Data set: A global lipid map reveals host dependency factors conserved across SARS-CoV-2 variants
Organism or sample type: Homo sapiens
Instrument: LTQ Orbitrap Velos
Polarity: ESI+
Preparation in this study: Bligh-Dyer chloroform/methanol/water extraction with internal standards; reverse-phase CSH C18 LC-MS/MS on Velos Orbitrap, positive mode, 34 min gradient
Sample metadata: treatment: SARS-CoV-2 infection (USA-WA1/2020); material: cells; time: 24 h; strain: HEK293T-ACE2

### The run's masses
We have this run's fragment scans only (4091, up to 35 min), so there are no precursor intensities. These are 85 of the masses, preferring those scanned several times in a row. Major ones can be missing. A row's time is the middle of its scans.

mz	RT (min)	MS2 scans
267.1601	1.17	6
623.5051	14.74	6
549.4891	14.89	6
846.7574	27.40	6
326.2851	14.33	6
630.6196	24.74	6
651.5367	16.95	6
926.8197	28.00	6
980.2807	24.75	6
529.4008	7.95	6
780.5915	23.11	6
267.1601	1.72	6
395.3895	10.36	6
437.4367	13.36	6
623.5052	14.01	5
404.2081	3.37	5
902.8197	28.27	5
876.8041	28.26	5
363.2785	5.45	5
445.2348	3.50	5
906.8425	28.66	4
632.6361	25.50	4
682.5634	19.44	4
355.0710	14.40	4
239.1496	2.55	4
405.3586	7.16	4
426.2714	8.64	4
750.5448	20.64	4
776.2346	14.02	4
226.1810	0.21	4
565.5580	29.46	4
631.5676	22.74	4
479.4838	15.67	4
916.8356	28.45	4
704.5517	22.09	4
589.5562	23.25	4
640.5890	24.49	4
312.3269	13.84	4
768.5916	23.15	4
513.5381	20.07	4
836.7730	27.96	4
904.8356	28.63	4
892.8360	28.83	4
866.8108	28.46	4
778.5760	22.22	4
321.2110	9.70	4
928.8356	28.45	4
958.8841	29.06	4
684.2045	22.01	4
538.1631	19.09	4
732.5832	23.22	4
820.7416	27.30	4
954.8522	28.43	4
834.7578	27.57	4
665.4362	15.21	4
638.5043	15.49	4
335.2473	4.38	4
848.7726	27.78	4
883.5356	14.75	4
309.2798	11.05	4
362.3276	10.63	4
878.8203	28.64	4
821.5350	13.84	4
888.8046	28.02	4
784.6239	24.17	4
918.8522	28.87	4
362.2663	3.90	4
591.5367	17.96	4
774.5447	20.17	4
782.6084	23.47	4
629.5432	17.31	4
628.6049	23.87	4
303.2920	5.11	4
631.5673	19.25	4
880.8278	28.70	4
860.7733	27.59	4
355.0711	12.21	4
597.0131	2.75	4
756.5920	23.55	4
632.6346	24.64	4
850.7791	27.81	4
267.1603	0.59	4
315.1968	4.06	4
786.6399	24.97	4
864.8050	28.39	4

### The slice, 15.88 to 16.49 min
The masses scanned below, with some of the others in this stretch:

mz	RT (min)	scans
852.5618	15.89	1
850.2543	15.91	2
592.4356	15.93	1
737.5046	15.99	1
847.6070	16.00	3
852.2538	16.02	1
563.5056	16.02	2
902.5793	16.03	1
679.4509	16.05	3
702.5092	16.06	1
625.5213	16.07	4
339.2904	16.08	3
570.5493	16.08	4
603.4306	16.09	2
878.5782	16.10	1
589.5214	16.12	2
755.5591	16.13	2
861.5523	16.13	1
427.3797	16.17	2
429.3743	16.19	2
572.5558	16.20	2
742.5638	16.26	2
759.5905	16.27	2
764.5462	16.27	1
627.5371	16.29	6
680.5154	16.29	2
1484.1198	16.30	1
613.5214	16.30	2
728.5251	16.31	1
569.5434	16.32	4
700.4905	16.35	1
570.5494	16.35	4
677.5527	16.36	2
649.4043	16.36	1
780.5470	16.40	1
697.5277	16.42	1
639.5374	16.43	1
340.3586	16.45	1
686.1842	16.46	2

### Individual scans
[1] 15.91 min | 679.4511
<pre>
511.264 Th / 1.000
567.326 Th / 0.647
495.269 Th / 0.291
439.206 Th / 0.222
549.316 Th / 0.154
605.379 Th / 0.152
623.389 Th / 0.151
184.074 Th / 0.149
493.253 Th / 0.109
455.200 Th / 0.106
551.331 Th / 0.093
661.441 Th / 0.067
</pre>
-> Ion formula probably C42H64O5P+. Estimated probability 0.53.
Peaks:
661.441 C42H62O4P+ loss of H2O
623.389 C38H56O5P+ loss of C4H8
605.379 C38H54O4P+ loss of C4H10O
567.326 C34H48O5P+
551.331 C34H48O4P+
549.316 C34H46O4P+
511.264 C30H40O5P+
495.269 C30H40O4P+
493.253 C30H38O4P+
455.200 C26H32O5P+
439.206 C26H32O4P+
Chance of each structure for C42H63O5P [M+H]+:
CC(C)(C)c1ccc(OP(=O)(Oc2ccc(C(C)(C)C)cc2C(C)(C)C)Oc2ccc(C(C)(C)CO)cc2C(C)(C)C)c(C(C)(C)C)c1 (in silico) 0.14
other 0.86

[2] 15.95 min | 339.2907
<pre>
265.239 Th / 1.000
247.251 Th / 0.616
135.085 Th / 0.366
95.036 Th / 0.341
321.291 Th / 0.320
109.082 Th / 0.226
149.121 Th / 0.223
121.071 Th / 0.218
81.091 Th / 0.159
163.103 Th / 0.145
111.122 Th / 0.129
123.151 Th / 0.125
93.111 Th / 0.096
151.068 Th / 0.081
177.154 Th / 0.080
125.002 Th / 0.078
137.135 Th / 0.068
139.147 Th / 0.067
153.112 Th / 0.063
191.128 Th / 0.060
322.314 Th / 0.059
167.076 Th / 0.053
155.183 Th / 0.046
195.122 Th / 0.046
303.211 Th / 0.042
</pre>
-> Ion formula probably C21H39O3+. This scan alone may not settle the call. Much of the strong signal is not assigned to this ion.

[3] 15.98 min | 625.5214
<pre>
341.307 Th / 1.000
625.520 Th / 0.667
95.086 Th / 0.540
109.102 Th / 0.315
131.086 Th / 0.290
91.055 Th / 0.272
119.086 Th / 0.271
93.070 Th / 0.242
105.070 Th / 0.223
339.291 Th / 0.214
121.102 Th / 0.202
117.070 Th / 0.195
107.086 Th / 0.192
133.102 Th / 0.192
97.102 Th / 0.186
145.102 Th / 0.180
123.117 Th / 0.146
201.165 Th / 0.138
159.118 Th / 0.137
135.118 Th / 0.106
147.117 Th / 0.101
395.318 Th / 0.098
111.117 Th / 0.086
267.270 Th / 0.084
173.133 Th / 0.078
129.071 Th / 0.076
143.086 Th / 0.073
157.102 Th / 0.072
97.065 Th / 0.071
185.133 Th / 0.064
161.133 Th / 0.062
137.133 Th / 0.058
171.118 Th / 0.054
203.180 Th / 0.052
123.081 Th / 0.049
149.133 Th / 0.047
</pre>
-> Ion formula probably C41H69O4+.
Peaks:
625.520 C41H69O4+ precursor
395.318 C24H43O4+
341.307 C21H41O3+
339.291 C21H39O3+
267.270 C18H35O+
203.180 C15H23+
201.165 C15H21+
185.133 C14H17+
173.133 C13H17+
171.118 C13H15+
161.133 C12H17+
159.118 C12H15+
157.102 C12H13+
149.133 C11H17+
147.117 C11H15+
145.102 C11H13+
143.086 C11H11+
137.133 C10H17+
135.118 C10H15+
133.102 C10H13+
131.086 C10H11+
129.071 C10H9+
123.117 C9H15+
123.081 C8H11O+
121.102 C9H13+
119.086 C9H11+
117.070 C9H9+
111.117 C8H15+
109.102 C8H13+
107.086 C8H11+
105.070 C8H9+
97.102 C7H13+
97.065 C6H9O+
95.086 C7H11+
93.070 C7H9+
91.055 C7H7+

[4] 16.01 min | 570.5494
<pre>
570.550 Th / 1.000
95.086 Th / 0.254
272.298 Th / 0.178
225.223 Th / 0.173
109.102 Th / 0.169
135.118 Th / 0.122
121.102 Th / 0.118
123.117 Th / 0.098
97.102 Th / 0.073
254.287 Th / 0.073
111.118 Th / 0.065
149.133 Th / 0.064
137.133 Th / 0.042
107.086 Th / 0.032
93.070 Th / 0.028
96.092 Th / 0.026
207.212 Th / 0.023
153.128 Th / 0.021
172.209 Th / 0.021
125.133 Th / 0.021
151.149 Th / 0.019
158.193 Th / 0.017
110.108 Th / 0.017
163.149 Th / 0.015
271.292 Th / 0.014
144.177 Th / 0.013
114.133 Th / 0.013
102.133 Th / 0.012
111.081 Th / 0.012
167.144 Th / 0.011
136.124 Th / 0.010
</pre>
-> Small ions: 163.149 C12H19+, 153.128 C10H17O+, 151.149 C11H19+, 149.133 C11H17+, 137.133 C10H17+, 135.118 C10H15+, 125.133 C9H17+, 123.117 C9H15+, 121.102 C9H13+, 111.118 C8H15+, 109.102 C8H13+, 107.086 C8H11+, 97.102 C7H13+, 95.086 C7H11+, 93.070 C7H9+. No confident formula. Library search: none.

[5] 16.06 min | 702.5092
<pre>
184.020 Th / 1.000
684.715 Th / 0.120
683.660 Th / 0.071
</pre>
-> Ion formula probably C38H73NO8P+. This scan alone may not settle the call.

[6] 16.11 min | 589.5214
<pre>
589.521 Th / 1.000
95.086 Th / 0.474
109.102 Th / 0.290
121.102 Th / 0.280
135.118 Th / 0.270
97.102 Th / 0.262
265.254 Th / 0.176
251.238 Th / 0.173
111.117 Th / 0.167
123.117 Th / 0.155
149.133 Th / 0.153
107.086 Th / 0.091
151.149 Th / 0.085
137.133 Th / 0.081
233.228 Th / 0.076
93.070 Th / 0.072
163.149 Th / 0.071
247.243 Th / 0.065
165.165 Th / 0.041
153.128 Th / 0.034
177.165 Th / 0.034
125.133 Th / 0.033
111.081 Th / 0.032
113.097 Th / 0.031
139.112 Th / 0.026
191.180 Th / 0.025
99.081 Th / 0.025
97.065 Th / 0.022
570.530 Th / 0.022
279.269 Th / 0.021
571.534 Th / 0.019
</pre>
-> The ion is C38H69O4+. Estimated probability 0.99. Class: Glycerolipids.
Peaks:
589.521 C38H69O4+ precursor
279.269 C19H35O+
265.254 C18H33O+
251.238 C17H31O+
247.243 C18H31+
233.228 C17H29+
191.180 C14H23+
177.165 C13H21+
165.165 C12H21+
163.149 C12H19+
153.128 C10H17O+
151.149 C11H19+
149.133 C11H17+
139.112 C9H15O+
137.133 C10H17+
135.118 C10H15+
125.133 C9H17+
123.117 C9H15+
121.102 C9H13+
113.097 C7H13O+
111.117 C8H15+
111.081 C7H11O+
109.102 C8H13+
107.086 C8H11+
99.081 C6H11O+
97.102 C7H13+
97.065 C6H9O+
95.086 C7H11+
93.070 C7H9+

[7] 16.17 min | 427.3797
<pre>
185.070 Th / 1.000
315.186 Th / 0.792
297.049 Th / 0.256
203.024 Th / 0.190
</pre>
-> The ion is C26H51O4+. This scan alone may not settle the call. Much of the strong signal is not assigned to this ion.

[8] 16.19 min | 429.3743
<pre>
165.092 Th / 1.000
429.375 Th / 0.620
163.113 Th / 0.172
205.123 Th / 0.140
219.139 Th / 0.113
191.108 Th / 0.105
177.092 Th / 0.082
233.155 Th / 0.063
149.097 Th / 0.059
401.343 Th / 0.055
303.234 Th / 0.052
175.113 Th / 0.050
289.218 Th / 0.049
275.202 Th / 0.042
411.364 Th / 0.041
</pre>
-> The ion is C29H49O2+. Estimated probability 0.98. Class: Prenol lipids.
Peaks:
429.375 C29H49O2+ precursor
411.364 C29H47O+ loss of H2O
401.343 C27H45O2+ loss of C2H4
303.234 C20H31O2+
289.218 C19H29O2+
275.202 C18H27O2+
233.155 C15H21O2+
219.139 C14H19O2+
205.123 C13H17O2+
191.108 C12H15O2+
177.092 C11H13O2+
175.113 C12H15O+
165.092 C10H13O2+
163.113 C11H15O+
149.097 C10H13O+

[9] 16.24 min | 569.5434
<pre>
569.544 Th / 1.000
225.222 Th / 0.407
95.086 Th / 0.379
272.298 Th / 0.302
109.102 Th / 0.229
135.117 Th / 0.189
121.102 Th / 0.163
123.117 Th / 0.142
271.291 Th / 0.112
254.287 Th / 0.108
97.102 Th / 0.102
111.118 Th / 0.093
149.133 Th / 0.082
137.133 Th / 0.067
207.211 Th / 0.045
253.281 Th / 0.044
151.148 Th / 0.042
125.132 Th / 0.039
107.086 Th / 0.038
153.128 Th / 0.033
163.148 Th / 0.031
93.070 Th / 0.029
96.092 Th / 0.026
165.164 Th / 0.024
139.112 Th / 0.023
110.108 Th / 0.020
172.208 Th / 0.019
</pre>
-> Small ions: 165.164 C12H21+, 153.128 C10H17O+, 149.133 C11H17+, 139.112 C9H15O+, 137.133 C10H17+, 135.117 C10H15+, 125.132 C9H17+, 123.117 C9H15+, 121.102 C9H13+, 111.118 C8H15+, 109.102 C8H13+, 107.086 C8H11+, 97.102 C7H13+, 95.086 C7H11+, 93.070 C7H9+. No confident formula. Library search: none.

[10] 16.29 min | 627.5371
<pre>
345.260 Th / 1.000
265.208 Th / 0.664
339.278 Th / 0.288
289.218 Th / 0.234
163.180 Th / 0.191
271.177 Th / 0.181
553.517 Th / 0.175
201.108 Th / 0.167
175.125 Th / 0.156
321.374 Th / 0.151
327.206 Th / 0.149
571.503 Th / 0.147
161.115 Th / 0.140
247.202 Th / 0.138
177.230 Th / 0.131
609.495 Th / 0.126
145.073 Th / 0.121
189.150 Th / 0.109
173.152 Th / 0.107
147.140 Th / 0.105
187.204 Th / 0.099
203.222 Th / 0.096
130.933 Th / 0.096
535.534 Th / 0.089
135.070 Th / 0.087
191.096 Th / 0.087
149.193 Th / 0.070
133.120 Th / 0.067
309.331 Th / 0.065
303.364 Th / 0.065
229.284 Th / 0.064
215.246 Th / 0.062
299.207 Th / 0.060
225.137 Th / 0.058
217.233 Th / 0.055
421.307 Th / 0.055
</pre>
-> The ion is C41H71O4+. This scan alone may not settle the call. Much of the strong signal is not assigned to this ion.

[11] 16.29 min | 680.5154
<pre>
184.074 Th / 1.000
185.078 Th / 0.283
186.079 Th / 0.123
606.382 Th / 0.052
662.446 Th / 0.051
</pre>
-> Ion formula probably C36H73NO8P+. What was isolated is the M+2 isotope of that ion. Estimated probability 0.76.

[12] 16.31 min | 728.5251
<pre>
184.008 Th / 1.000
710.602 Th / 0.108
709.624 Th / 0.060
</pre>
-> Ion formula probably C40H75NO8P+. Estimated probability 0.59.

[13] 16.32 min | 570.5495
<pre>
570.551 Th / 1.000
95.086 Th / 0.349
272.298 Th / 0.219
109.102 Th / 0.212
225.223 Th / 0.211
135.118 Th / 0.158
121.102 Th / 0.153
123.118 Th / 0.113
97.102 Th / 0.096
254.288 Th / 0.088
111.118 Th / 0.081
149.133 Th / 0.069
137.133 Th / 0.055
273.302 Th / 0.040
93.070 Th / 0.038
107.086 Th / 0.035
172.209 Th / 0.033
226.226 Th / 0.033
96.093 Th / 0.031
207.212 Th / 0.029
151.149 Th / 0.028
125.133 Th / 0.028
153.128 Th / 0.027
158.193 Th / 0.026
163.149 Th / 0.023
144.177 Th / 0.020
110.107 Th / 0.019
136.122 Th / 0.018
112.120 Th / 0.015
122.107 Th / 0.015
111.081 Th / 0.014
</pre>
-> Small ions: 163.149 C12H19+, 153.128 C10H17O+, 151.149 C11H19+, 149.133 C11H17+, 137.133 C10H17+, 135.118 C10H15+, 125.133 C9H17+, 123.118 C9H15+, 121.102 C9H13+, 111.118 C8H15+, 109.102 C8H13+, 107.086 C8H11+, 97.102 C7H13+, 95.086 C7H11+, 93.070 C7H9+. No confident formula. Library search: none.

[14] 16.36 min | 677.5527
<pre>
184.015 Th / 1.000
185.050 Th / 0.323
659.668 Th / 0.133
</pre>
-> Ion formula probably C45H73O4+. This scan alone may not settle the call.

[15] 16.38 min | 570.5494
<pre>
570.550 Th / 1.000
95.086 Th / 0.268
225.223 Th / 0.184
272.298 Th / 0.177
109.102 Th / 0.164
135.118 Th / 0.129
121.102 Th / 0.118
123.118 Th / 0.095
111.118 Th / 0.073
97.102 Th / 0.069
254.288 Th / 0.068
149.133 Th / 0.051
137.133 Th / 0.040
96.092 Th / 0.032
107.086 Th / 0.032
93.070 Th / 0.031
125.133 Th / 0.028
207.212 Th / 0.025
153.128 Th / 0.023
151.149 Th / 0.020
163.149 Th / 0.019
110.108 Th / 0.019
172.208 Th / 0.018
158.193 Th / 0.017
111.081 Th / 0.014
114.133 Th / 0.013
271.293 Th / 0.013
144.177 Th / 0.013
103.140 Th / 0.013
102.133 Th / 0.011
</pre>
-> Ion formula probably C35H72NO4+. This scan alone may not settle the call. Estimated probability 0.51.
Peaks:
570.550 C35H72NO4+ precursor
225.223 C15H29O+
207.212 C15H27+
163.149 C12H19+
153.128 C10H17O+
151.149 C11H19+
149.133 C11H17+
137.133 C10H17+
135.118 C10H15+
125.133 C9H17+
123.118 C9H15+
121.102 C9H13+
111.118 C8H15+
111.081 C7H11O+
109.102 C8H13+
107.086 C8H11+
97.102 C7H13+
95.086 C7H11+
93.070 C7H9+

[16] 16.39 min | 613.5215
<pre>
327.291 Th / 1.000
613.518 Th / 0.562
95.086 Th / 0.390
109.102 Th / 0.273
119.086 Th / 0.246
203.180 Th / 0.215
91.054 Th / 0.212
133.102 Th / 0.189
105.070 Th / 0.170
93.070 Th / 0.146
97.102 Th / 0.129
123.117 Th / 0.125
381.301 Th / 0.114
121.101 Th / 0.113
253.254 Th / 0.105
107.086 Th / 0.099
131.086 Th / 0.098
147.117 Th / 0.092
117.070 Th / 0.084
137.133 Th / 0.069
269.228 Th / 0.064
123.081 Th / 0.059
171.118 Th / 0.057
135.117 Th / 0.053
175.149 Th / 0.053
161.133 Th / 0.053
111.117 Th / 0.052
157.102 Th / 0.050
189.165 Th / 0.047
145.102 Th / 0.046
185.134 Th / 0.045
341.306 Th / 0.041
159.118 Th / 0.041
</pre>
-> Ion formula probably C40H69O4+.
Peaks:
613.518 C40H69O4+ precursor
381.301 C23H41O4+
341.306 C21H41O3+
327.291 C20H39O3+
269.228 C20H29+
253.254 C17H33O+
203.180 C15H23+
189.165 C14H21+
185.134 C14H17+
175.149 C13H19+
171.118 C13H15+
161.133 C12H17+
159.118 C12H15+
157.102 C12H13+
147.117 C11H15+
145.102 C11H13+
137.133 C10H17+
135.117 C10H15+
133.102 C10H13+
131.086 C10H11+
123.117 C9H15+
123.081 C8H11O+
121.101 C9H13+
119.086 C9H11+
117.070 C9H9+
111.117 C8H15+
109.102 C8H13+
107.086 C8H11+
105.070 C8H9+
97.102 C7H13+
95.086 C7H11+
93.070 C7H9+
91.054 C7H7+

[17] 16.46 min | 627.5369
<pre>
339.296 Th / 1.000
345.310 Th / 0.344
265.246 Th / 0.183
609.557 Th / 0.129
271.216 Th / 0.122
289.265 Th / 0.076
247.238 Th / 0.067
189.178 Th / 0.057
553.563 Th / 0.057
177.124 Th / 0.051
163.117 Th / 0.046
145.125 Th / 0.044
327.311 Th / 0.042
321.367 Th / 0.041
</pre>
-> Ion formula probably C41H71O4+. This scan alone may not settle the call. Much of the strong signal is not assigned to this ion.

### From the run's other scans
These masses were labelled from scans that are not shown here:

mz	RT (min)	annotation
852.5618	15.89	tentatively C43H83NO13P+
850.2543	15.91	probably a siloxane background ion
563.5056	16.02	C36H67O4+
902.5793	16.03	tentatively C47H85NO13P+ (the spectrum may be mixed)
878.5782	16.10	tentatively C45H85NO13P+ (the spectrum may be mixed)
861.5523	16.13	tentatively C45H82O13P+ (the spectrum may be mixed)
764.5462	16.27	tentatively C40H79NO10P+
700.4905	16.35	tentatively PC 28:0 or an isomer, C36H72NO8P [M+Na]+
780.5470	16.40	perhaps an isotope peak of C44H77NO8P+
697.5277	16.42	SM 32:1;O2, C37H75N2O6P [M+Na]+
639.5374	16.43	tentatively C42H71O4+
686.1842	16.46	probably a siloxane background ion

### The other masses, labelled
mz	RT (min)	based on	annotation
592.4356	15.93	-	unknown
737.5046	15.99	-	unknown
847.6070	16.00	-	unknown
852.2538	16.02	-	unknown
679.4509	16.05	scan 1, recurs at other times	tentatively C42H64O5P+ (perhaps background, or a peak's tail)
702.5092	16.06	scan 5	tentatively C38H73NO8P+
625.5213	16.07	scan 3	tentatively C41H69O4+
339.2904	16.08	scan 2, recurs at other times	tentatively C21H39O3+ (the spectrum may be mixed) (perhaps background, or a peak's tail)
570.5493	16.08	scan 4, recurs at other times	unknown (perhaps background, or a peak's tail)
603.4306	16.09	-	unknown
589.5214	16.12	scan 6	C38H69O4+
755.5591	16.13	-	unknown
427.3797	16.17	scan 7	probably C26H51O4+ (the spectrum may be mixed)
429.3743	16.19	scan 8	C29H49O2+
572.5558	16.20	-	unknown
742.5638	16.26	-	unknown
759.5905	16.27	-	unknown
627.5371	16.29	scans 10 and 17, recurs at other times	probably C41H71O4+ (the spectrum may be mixed) (perhaps background, or a peak's tail)
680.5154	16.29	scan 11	perhaps an isotope peak of C36H73NO8P+
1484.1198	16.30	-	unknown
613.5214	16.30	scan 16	tentatively C40H69O4+
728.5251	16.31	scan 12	tentatively C40H75NO8P+
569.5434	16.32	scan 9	unknown
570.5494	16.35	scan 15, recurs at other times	tentatively C35H72NO4+ (perhaps background, or a peak's tail)
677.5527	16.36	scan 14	tentatively C45H73O4+
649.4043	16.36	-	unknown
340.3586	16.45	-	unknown